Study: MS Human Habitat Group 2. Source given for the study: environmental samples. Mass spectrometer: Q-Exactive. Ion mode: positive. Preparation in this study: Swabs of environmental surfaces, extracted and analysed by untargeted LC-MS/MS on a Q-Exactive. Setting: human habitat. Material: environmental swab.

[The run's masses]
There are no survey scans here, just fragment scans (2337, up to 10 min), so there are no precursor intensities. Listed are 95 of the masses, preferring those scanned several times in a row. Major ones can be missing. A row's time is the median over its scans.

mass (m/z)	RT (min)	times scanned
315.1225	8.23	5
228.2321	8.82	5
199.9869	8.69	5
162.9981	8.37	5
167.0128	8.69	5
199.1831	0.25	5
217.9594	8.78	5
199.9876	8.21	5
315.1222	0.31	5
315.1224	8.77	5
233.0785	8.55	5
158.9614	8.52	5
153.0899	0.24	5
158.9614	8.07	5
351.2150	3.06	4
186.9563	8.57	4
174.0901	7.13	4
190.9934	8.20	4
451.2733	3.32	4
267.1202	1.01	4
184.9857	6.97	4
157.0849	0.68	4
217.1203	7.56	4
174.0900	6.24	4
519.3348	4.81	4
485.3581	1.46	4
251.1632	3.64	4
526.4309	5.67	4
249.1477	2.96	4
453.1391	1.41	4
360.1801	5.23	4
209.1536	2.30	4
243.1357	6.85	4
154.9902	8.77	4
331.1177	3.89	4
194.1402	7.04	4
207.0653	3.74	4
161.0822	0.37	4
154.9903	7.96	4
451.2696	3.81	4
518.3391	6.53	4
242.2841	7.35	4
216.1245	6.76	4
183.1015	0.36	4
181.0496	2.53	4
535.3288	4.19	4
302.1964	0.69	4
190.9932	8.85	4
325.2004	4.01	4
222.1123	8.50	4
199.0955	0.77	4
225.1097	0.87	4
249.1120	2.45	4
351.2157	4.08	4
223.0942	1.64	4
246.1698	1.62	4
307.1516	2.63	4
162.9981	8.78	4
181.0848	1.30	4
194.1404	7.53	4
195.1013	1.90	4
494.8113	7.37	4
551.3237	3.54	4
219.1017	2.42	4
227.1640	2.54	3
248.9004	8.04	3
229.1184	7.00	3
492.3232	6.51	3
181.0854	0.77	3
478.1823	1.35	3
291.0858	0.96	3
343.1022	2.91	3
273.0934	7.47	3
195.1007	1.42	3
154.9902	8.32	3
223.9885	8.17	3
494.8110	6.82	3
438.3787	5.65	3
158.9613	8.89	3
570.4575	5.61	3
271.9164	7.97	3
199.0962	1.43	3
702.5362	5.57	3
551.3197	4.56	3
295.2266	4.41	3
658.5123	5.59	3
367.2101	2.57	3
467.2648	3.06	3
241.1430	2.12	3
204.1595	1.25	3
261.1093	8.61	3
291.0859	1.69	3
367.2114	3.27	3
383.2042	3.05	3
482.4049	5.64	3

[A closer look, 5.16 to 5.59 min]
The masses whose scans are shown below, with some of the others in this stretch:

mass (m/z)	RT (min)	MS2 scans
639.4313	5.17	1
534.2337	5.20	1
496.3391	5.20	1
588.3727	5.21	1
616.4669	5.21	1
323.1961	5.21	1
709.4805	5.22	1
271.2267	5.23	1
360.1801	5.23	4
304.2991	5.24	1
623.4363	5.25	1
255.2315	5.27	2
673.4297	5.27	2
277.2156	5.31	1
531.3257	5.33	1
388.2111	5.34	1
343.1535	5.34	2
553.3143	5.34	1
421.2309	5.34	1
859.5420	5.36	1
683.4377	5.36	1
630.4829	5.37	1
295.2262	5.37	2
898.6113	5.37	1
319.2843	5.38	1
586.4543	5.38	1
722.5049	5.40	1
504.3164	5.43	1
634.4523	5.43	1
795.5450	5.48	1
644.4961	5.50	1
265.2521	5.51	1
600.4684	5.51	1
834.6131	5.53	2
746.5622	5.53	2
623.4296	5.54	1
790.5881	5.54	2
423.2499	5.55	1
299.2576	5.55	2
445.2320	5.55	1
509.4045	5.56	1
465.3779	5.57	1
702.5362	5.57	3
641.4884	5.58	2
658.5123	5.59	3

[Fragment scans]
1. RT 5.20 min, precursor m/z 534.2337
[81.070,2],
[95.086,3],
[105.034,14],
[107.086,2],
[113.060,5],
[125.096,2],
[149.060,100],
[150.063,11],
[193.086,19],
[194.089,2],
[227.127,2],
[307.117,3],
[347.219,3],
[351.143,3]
C27H36NO10+; most likely C27H32O10 as [M+NH4]+. No structure assigned. (p = 0.91). Likely class: Benzene and substituted derivatives.
Peaks: m/z 105.034 C7H5O+ | m/z 113.060 C6H9O2+ | m/z 149.060 C9H9O2+ | m/z 193.086 C11H13O3+
Ranked candidates for C27H32O10 [M+NH4]+: O=C(CCCC(=O)OCCOCCOC(=O)c1ccccc1)OCCOCCOC(=O)c1ccccc1 (in silico): 17% | CC(CC(=O)OCCOCCOC(=O)c1ccccc1)C(=O)OCCOCCOC(=O)c1ccccc1 (in silico): 3% | something else: 80%

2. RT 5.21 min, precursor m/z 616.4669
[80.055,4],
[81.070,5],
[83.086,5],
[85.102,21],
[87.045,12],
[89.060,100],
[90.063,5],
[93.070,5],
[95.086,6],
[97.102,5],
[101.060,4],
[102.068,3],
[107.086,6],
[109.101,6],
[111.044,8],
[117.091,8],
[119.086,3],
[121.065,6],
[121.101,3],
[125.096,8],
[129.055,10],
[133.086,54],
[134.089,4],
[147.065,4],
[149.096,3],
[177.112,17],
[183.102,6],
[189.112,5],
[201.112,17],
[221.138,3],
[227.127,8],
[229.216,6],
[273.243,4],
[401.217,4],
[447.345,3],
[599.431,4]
C30H66NO11+; most likely C30H62O11 as [M+NH4]+. No structure assigned. (p = 0.91). Likely class: Organooxygen compounds.
Peaks: m/z 81.070 C6H9+ | m/z 83.086 C6H11+ | m/z 85.102 C6H13+ | m/z 87.045 C4H7O2+ | m/z 89.060 C4H9O2+ | m/z 93.070 C7H9+ | m/z 95.086 C7H11+ | m/z 97.102 C7H13+ | m/z 101.060 C5H9O2+ | m/z 107.086 C8H11+ | m/z 109.101 C8H13+ | m/z 111.044 C6H7O2+ | m/z 117.091 C6H13O2+ | m/z 121.065 C8H9O+ | m/z 129.055 C6H9O3+ | m/z 133.086 C6H13O3+ | m/z 177.112 C8H17O4+ | m/z 183.102 C10H15O3+ | m/z 189.112 C9H17O4+ | m/z 201.112 C10H17O4+ | m/z 227.127 C12H19O4+ | m/z 229.216 C14H29O2+
Ranked candidates for C30H62O11 [M+NH4]+: CCCCCCCCCCOCCOCCOCCOCCOCCOCCOCCOCCOCCOCCO: 58% | something else: 42%

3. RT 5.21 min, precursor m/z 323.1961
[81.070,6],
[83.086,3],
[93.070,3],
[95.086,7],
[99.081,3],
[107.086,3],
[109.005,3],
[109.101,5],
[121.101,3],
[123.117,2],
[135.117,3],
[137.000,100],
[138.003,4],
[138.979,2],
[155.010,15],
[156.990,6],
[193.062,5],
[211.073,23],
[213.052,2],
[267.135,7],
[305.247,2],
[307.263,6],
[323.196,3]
[M+H]+ of C15H31O5P; best candidate, uncertain: butyl 3-dibutoxyphosphorylpropanoate, CCCCOC(=O)CCP(=O)(OCCCC)OCCCC. (p = 0.70). Likely class: Organic phosphonic acids and derivatives.
Peaks: m/z 81.070 C6H9+ | m/z 95.086 C7H11+ | m/z 109.101 C8H13+ | m/z 137.000 C3H6O4P+ | m/z 155.010 C3H8O5P+ | m/z 193.062 C7H14O4P+ | m/z 211.073 C7H16O5P+ | m/z 267.135 C11H24O5P+ (C4H8 lost) | m/z 323.196 C15H32O5P+ precursor
Ranked candidates for C15H31O5P [M+H]+: butyl 3-dibutoxyphosphorylpropanoate, CCCCOC(=O)CCP(=O)(OCCCC)OCCCC: 70% | something else: 30%

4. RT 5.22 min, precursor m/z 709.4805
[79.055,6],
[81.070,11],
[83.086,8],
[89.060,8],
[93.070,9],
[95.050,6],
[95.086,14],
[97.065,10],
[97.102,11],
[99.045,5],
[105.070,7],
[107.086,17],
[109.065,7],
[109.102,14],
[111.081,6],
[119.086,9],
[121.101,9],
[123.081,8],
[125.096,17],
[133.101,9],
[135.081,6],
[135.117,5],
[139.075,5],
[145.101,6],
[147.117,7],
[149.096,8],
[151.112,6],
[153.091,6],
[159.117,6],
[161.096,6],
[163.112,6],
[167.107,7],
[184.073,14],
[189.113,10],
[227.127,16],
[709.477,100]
By mass alone: 159.117 C12H15+, 151.112 C10H15O+, 147.117 C11H15+, 145.101 C11H13+, 135.117 C10H15+, 133.101 C10H13+, 119.086 C9H11+, 111.081 C7H11O+, 109.102 C8H13+, 109.065 C7H9O+, 107.086 C8H11+, 105.070 C8H9+, 99.045 C5H7O2+, 97.102 C7H13+, 97.065 C6H9O+, 95.086 C7H11+, 95.050 C6H7O+, 93.070 C7H9+, 89.060 C4H9O2+, 83.086 C6H11+, 81.070 C6H9+, 79.055 C6H7+.

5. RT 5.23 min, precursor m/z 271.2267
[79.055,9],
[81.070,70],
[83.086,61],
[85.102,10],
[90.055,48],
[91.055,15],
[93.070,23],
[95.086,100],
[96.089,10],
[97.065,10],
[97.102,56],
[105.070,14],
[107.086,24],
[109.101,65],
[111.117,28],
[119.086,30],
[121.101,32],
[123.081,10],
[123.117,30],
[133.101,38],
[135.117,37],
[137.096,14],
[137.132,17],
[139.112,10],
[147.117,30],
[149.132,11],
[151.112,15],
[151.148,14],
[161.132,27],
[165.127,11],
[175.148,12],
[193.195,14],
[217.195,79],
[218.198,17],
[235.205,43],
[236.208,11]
C16H31O3+; most likely C16H30O3 as [M+H]+. No structure assigned. (p = 0.93).
Peaks: m/z 79.055 C6H7+ | m/z 81.070 C6H9+ | m/z 83.086 C6H11+ | m/z 85.102 C6H13+ | m/z 91.055 C7H7+ | m/z 93.070 C7H9+ | m/z 95.086 C7H11+ | m/z 97.065 C6H9O+ | m/z 97.102 C7H13+ | m/z 105.070 C8H9+ | m/z 107.086 C8H11+ | m/z 109.101 C8H13+ | m/z 111.117 C8H15+ | m/z 119.086 C9H11+ | m/z 123.117 C9H15+ | m/z 133.101 C10H13+ | m/z 135.117 C10H15+ | m/z 137.096 C9H13O+ | m/z 137.132 C10H17+ | m/z 139.112 C9H15O+ | m/z 147.117 C11H15+ | m/z 149.132 C11H17+ | m/z 151.148 C11H19+ | m/z 175.148 C13H19+ | m/z 193.195 C14H25+ (C2H6O3 lost) | m/z 217.195 C16H25+ (3 H2O lost) | m/z 235.205 C16H27O+ (2 H2O lost)

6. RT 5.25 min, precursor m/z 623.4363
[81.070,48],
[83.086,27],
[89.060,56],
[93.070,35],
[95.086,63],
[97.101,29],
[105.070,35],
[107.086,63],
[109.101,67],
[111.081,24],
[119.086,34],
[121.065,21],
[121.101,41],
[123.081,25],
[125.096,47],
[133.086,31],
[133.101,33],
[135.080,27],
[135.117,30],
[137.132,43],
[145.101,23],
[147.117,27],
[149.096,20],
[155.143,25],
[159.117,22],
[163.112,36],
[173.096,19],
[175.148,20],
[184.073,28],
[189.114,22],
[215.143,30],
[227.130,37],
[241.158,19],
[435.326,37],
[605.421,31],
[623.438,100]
Formula candidates: C33H59N4O7+, score 0.09. By mass alone: 159.117 C12H15+, 147.117 C11H15+, 145.101 C11H13+, 137.132 C10H17+, 135.117 C10H15+, 133.101 C10H13+, 133.086 C6H13O3+, 121.065 C8H9O+, 119.086 C9H11+, 111.081 C7H11O+, 109.101 C8H13+, 107.086 C8H11+, 105.070 C8H9+, 97.101 C7H13+, 95.086 C7H11+, 93.070 C7H9+, 89.060 C4H9O2+, 83.086 C6H11+, 81.070 C6H9+.

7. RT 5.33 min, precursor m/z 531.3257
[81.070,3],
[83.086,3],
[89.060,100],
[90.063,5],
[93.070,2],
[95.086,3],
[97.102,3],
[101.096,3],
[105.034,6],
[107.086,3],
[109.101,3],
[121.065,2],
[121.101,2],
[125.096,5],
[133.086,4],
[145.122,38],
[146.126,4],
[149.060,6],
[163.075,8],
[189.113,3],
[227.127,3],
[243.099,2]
Ion formula probably C29H48NaO7+. (p = 0.75).
Peaks: m/z 105.034 C7H5O+ | m/z 145.122 C8H17O2+ | m/z 149.060 C9H9O2+ | m/z 163.075 C10H11O2+

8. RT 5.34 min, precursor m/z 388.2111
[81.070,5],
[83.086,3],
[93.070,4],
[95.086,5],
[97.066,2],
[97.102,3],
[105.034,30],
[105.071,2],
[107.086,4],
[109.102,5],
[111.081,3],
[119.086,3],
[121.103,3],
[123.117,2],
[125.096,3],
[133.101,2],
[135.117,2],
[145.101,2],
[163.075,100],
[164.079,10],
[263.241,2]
Ion formula C22H30NO5+; adduct and structure open. (p = 0.98).
Peaks: m/z 81.070 C6H9+ | m/z 95.086 C7H11+ | m/z 105.034 C7H5O+ | m/z 109.102 C8H13+ | m/z 163.075 C10H11O2+

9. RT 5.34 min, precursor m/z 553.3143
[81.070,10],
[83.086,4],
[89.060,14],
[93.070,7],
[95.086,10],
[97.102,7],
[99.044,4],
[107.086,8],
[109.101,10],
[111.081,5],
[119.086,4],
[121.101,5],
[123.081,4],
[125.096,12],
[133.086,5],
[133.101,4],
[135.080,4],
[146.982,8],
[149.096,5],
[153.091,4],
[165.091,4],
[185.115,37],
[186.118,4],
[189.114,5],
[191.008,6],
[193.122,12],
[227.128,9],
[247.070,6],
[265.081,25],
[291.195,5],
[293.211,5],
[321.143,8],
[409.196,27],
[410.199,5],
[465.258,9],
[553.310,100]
By mass alone: 133.101 C10H13+, 133.086 C6H13O3+, 119.086 C9H11+, 111.081 C7H11O+, 109.101 C8H13+, 107.086 C8H11+, 99.044 C5H7O2+, 97.102 C7H13+, 95.086 C7H11+, 93.070 C7H9+, 89.060 C4H9O2+, 83.086 C6H11+, 81.070 C6H9+.

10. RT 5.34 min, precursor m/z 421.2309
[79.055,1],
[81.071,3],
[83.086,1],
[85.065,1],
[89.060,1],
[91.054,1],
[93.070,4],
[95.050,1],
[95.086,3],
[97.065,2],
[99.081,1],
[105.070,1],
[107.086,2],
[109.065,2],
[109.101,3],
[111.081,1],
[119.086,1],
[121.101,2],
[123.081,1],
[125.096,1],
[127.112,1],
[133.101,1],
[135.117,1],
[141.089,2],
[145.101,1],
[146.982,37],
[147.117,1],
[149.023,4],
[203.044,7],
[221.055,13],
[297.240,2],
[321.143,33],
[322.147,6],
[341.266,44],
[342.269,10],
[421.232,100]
Likely Tri(butoxyethyl)phosphate, CCCCOCCOP(=O)(OCCOCCCC)OCCOCCCC (C18H39O7P, [M+Na]+). (p = 0.85).
Peaks: m/z 81.071 C6H9+ | m/z 93.070 C7H9+ | m/z 95.086 C7H11+ | m/z 97.065 C6H9O+ | m/z 109.101 C8H13+ | m/z 141.089 C6H14NaO2+ | m/z 146.982 C2H5NaO4P+ | m/z 203.044 C6H13NaO4P+ | m/z 221.055 C6H15NaO5P+ | m/z 297.240 C16H34NaO3+ | m/z 321.143 C12H27NaO6P+ | m/z 341.266 C18H38NaO4+ (HPO3 lost) | m/z 421.232 C18H39NaO7P+ precursor
Ranked candidates for C18H39O7P [M+Na]+: Tri(butoxyethyl)phosphate, CCCCOCCOP(=O)(OCCOCCCC)OCCOCCCC: 85% | something else: 15%

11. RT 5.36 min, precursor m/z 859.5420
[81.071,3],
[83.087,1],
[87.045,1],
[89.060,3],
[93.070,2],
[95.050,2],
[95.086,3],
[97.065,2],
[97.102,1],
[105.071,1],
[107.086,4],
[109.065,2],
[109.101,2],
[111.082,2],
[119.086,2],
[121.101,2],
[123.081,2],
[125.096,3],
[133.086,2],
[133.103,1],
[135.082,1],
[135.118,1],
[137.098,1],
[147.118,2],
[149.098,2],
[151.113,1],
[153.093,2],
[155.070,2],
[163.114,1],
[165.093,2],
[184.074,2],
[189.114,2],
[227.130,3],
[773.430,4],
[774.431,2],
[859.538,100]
By mass alone: 119.086 C9H11+, 109.101 C8H13+, 109.065 C7H9O+, 107.086 C8H11+, 97.065 C6H9O+, 95.086 C7H11+, 93.070 C7H9+, 89.060 C4H9O2+.

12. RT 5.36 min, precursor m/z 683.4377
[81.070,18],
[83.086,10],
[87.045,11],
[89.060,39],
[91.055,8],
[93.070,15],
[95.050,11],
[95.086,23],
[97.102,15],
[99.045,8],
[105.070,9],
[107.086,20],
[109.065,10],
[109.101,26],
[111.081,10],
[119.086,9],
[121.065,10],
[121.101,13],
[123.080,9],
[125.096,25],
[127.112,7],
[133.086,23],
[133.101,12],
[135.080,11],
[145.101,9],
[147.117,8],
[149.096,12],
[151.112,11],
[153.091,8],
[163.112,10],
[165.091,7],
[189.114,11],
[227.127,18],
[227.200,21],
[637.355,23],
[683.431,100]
Formula candidates: C37H63O11+, score 0.29. By mass alone: 147.117 C11H15+, 145.101 C11H13+, 133.101 C10H13+, 133.086 C6H13O3+, 127.112 C8H15O+, 121.065 C8H9O+, 119.086 C9H11+, 111.081 C7H11O+, 109.101 C8H13+, 109.065 C7H9O+, 107.086 C8H11+, 105.070 C8H9+, 99.045 C5H7O2+, 97.102 C7H13+, 95.086 C7H11+, 95.050 C6H7O+, 93.070 C7H9+, 91.055 C7H7+, 89.060 C4H9O2+, 87.045 C4H7O2+, 83.086 C6H11+, 81.070 C6H9+.

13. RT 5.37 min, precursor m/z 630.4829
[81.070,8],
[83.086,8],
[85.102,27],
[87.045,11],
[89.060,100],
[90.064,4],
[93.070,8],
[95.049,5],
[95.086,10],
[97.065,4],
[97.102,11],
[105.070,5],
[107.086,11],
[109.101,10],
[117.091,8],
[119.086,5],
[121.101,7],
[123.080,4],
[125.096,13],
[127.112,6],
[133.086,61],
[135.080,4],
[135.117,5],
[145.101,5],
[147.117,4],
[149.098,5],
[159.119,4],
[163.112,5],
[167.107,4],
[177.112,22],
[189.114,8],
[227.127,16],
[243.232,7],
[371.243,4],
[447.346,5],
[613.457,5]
By mass alone: 145.101 C11H13+, 133.086 C6H13O3+, 127.112 C8H15O+, 119.086 C9H11+, 117.091 C6H13O2+, 109.101 C8H13+, 107.086 C8H11+, 97.102 C7H13+, 95.086 C7H11+, 93.070 C7H9+, 89.060 C4H9O2+, 87.045 C4H7O2+, 85.102 C6H13+, 83.086 C6H11+, 81.070 C6H9+.

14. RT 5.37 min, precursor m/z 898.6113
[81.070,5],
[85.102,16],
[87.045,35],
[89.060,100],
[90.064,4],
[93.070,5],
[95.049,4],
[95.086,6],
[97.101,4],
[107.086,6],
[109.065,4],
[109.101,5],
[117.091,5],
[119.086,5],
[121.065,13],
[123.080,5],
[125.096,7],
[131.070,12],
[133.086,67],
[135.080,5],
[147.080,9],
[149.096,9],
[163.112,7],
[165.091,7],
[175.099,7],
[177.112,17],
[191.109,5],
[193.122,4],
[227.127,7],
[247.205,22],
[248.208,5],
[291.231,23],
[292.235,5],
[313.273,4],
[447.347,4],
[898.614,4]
[M+NH4]+ of C45H84O16; a weak lead is CCCCCCCCCc1ccc(OCCOCCOCCOCCOCCOCCOCCOCCOCCOCCOCCOCCOCCOCCOCCO)cc1 or something close to it. (p = 0.52).
Peaks: m/z 81.070 C6H9+ | m/z 85.102 C6H13+ | m/z 87.045 C4H7O2+ | m/z 89.060 C4H9O2+ | m/z 93.070 C7H9+ | m/z 95.049 C6H7O+ | m/z 95.086 C7H11+ | m/z 97.101 C7H13+ | m/z 107.086 C8H11+ | m/z 109.101 C8H13+ | m/z 117.091 C6H13O2+ | m/z 119.086 C9H11+ | m/z 121.065 C8H9O+ | m/z 131.070 C6H11O3+ | m/z 133.086 C6H13O3+ | m/z 147.080 C10H11O+ | m/z 163.112 C11H15O+ | m/z 165.091 C10H13O2+ | m/z 177.112 C8H17O4+ | m/z 193.122 C12H17O2+ | m/z 247.205 C17H27O+ | m/z 291.231 C19H31O2+ | m/z 898.614 C45H88NO16+ precursor
Ranked candidates for C45H84O16 [M+NH4]+: CCCCCCCCCc1ccc(OCCOCCOCCOCCOCCOCCOCCOCCOCCOCCOCCOCCOCCOCCOCCO)cc1: 39% | CCC(C)CCC(CC)c1ccc(OCCOCCOCCOCCOCCOCCOCCOCCOCCOCCOCCOCCOCCOCCOCCO)cc1: 4% | something else: 57%

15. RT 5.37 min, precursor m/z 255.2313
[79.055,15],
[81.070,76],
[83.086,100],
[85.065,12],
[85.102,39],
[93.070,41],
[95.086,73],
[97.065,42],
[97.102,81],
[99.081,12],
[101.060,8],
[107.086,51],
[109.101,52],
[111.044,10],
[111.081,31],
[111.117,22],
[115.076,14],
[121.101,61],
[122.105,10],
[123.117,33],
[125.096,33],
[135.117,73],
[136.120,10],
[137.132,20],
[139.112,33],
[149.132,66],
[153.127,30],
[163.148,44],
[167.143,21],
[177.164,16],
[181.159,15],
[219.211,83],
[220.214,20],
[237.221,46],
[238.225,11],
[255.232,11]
Ion formula C16H31O2+; adduct and structure open. (p = 1.00). Likely class: Fatty Acyls. Possibly formed in the source.
Peaks: m/z 79.055 C6H7+ | m/z 81.070 C6H9+ | m/z 83.086 C6H11+ | m/z 85.065 C5H9O+ | m/z 85.102 C6H13+ | m/z 93.070 C7H9+ | m/z 95.086 C7H11+ | m/z 97.065 C6H9O+ | m/z 97.102 C7H13+ | m/z 99.081 C6H11O+ | m/z 101.060 C5H9O2+ | m/z 107.086 C8H11+ | m/z 109.101 C8H13+ | m/z 111.081 C7H11O+ | m/z 111.117 C8H15+ | m/z 115.076 C6H11O2+ | m/z 123.117 C9H15+ | m/z 135.117 C10H15+ | m/z 137.132 C10H17+ | m/z 139.112 C9H15O+ | m/z 153.127 C10H17O+ | m/z 167.143 C11H19O+ (C5H12O lost) | m/z 177.164 C13H21+ | m/z 181.159 C12H21O+ (C4H10O lost) | m/z 219.211 C16H27+ (2 H2O lost) | m/z 237.221 C16H29O+ (H2O lost) | m/z 255.232 C16H31O2+ precursor

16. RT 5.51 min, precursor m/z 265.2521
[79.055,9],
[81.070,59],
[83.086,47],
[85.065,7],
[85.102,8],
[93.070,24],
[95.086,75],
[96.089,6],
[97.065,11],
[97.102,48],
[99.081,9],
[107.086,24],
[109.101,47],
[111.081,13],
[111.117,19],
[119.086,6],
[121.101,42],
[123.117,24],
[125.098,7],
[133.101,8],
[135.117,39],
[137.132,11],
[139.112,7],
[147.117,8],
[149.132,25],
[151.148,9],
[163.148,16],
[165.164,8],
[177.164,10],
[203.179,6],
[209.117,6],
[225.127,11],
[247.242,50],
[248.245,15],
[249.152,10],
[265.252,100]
Ion formula C18H33O+; adduct and structure open. (p = 1.00). Likely class: Fatty Acyls.
Peaks: m/z 79.055 C6H7+ | m/z 81.070 C6H9+ | m/z 83.086 C6H11+ | m/z 85.065 C5H9O+ | m/z 85.102 C6H13+ | m/z 93.070 C7H9+ | m/z 95.086 C7H11+ | m/z 97.065 C6H9O+ | m/z 97.102 C7H13+ | m/z 99.081 C6H11O+ | m/z 107.086 C8H11+ | m/z 109.101 C8H13+ | m/z 111.081 C7H11O+ | m/z 111.117 C8H15+ | m/z 119.086 C9H11+ | m/z 123.117 C9H15+ | m/z 133.101 C10H13+ | m/z 135.117 C10H15+ | m/z 137.132 C10H17+ | m/z 139.112 C9H15O+ | m/z 149.132 C11H17+ | m/z 151.148 C11H19+ | m/z 163.148 C12H19+ | m/z 165.164 C12H21+ | m/z 177.164 C13H21+ (C5H12O lost) | m/z 203.179 C15H23+ | m/z 247.242 C18H31+ (H2O lost) | m/z 265.252 C18H33O+ precursor

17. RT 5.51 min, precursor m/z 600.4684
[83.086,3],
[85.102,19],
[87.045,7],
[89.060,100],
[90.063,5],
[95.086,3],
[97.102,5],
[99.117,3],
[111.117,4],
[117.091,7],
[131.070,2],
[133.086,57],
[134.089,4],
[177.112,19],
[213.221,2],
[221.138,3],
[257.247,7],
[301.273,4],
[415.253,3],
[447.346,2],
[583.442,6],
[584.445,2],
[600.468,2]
C30H66NO10+; most likely C30H62O10 as [M+NH4]+. No structure assigned. (p = 0.96).
Peaks: m/z 85.102 C6H13+ | m/z 87.045 C4H7O2+ | m/z 89.060 C4H9O2+ | m/z 97.102 C7H13+ | m/z 117.091 C6H13O2+ | m/z 133.086 C6H13O3+ | m/z 177.112 C8H17O4+ | m/z 257.247 C16H33O2+ | m/z 583.442 C30H63O10+ (NH3 lost) | m/z 600.468 C30H66NO10+ precursor
Ranked candidates for C30H62O10 [M+NH4]+: CCCCCCCCCCOCC(C)OCC(C)OCCOCCOCCOCCOCCOCCOCCO: 51% | Polidocanol, CCCCCCCCCCCCOCCOCCOCCOCCOCCOCCOCCOCCOCCO: 3% | something else: 46%

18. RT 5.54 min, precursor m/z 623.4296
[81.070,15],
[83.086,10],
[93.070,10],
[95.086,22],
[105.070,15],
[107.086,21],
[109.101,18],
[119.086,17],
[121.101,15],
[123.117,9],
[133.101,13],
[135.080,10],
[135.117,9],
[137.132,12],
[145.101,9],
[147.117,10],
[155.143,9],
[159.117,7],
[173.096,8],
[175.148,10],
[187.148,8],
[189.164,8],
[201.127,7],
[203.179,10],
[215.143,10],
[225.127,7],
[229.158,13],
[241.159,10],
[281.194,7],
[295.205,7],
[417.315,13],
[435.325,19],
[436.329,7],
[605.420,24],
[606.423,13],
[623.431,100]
Ion formula C39H59O6+; adduct and structure open. (p = 0.96).
Peaks: m/z 81.070 C6H9+ | m/z 83.086 C6H11+ | m/z 93.070 C7H9+ | m/z 95.086 C7H11+ | m/z 105.070 C8H9+ | m/z 107.086 C8H11+ | m/z 109.101 C8H13+ | m/z 119.086 C9H11+ | m/z 123.117 C9H15+ | m/z 133.101 C10H13+ | m/z 135.117 C10H15+ | m/z 137.132 C10H17+ | m/z 145.101 C11H13+ | m/z 147.117 C11H15+ | m/z 155.143 C10H19O+ | m/z 159.117 C12H15+ | m/z 173.096 C12H13O+ | m/z 175.148 C13H19+ | m/z 187.148 C14H19+ | m/z 189.164 C14H21+ | m/z 201.127 C14H17O+ | m/z 203.179 C15H23+ | m/z 215.143 C15H19O+ | m/z 225.127 C16H17O+ | m/z 229.158 C16H21O+ | m/z 241.159 C17H21O+ | m/z 295.205 C21H27O+ | m/z 417.315 C30H41O+ | m/z 435.325 C30H43O2+ | m/z 605.420 C39H57O5+ (H2O lost) | m/z 623.431 C39H59O6+ precursor

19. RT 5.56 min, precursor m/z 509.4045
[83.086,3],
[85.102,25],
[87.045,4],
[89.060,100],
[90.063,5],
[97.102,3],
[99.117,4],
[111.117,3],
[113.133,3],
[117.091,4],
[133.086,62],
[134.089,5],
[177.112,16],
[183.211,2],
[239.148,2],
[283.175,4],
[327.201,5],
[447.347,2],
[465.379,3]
C27H57O8+; most likely C27H56O8 as [M+H]+. No structure assigned. (p = 0.99). Likely class: Organooxygen compounds.
Peaks: m/z 85.102 C6H13+ | m/z 117.091 C6H13O2+ | m/z 283.175 C12H27O7+ | m/z 327.201 C14H31O8+
Ranked candidates for C27H56O8 [M+H]+: CCCCCCCCCCCCCOCCOCCOCCOCCOCCOCCOCCO: 13% | CC(C)CCCCCCCCCCOCCOCCOCCOCCOCCOCCOCCO: 9% | something else: 78%

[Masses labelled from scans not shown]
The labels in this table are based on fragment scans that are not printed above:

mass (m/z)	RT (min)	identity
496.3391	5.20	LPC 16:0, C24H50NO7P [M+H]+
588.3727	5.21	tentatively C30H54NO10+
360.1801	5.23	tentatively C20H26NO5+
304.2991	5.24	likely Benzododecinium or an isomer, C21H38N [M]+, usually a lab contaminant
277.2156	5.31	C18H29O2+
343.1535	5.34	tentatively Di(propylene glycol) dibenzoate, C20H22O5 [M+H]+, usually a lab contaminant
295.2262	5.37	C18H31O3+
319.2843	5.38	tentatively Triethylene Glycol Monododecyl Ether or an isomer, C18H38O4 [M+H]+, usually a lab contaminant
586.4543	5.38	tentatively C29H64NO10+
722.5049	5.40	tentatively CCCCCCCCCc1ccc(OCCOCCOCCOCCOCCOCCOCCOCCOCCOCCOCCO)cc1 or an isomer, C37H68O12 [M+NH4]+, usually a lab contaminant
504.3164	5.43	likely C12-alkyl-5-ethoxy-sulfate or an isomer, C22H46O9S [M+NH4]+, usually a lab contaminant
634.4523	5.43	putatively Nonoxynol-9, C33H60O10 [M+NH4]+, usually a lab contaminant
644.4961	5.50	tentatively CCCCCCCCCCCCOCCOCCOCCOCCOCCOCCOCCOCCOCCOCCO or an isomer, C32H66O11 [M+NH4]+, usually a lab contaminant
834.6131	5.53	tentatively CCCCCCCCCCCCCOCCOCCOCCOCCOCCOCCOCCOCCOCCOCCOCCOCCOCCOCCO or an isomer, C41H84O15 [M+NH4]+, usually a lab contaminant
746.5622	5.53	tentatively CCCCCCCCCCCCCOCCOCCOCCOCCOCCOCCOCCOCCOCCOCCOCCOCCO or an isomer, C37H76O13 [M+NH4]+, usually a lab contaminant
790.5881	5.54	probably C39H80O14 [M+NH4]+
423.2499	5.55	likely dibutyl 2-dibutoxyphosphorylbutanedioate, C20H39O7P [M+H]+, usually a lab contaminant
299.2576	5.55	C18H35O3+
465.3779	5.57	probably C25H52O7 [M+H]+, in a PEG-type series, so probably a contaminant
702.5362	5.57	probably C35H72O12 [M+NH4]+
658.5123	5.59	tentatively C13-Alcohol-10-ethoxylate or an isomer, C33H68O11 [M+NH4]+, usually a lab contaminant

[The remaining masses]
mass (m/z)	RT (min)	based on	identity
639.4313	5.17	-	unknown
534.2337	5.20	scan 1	probably C27H32O10 [M+NH4]+
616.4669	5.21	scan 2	probably C30H62O11 [M+NH4]+
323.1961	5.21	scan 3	tentatively butyl 3-dibutoxyphosphorylpropanoate, C15H31O5P [M+H]+, usually a lab contaminant
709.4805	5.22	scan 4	unknown
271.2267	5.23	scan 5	probably C16H30O3 [M+H]+
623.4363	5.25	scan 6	unknown
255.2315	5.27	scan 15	C16H31O2+
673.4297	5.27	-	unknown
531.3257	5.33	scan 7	tentatively C29H48NaO7+
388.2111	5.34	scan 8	C22H30NO5+
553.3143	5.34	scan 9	unknown
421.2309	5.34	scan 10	likely Tri(butoxyethyl)phosphate, C18H39O7P [M+Na]+, usually a lab contaminant
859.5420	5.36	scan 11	unknown
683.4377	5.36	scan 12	unknown
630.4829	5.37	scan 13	unknown
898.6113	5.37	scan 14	tentatively CCCCCCCCCc1ccc(OCCOCCOCCOCCOCCOCCOCCOCCOCCOCCOCCOCCOCCOCCOCCO)cc1 or an isomer, C45H84O16 [M+NH4]+, usually a lab contaminant
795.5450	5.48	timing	probably [M+Na]+ of the molecule that gives 790.5881 (C39H80O14)
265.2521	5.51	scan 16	C18H33O+
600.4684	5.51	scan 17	probably C30H62O10 [M+NH4]+
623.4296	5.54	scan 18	C39H59O6+
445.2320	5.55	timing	probably [M+Na]+ of the molecule that gives 423.2499 (likely dibutyl 2-dibutoxyphosphorylbutanedioate), usually a lab contaminant
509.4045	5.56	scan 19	probably C27H56O8 [M+H]+, in a PEG-type series, so probably a contaminant
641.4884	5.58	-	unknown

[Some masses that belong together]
- At 5.54 min, 2 masses probably come from one molecule, C39H80O14: 790.5881 [M+NH4]+ and 795.5450 [M+Na]+.
- At 5.55 min, 2 masses probably come from one molecule, likely dibutyl 2-dibutoxyphosphorylbutanedioate (C20H39O7P), usually a lab contaminant: 423.2499 [M+H]+ and 445.2320 [M+Na]+.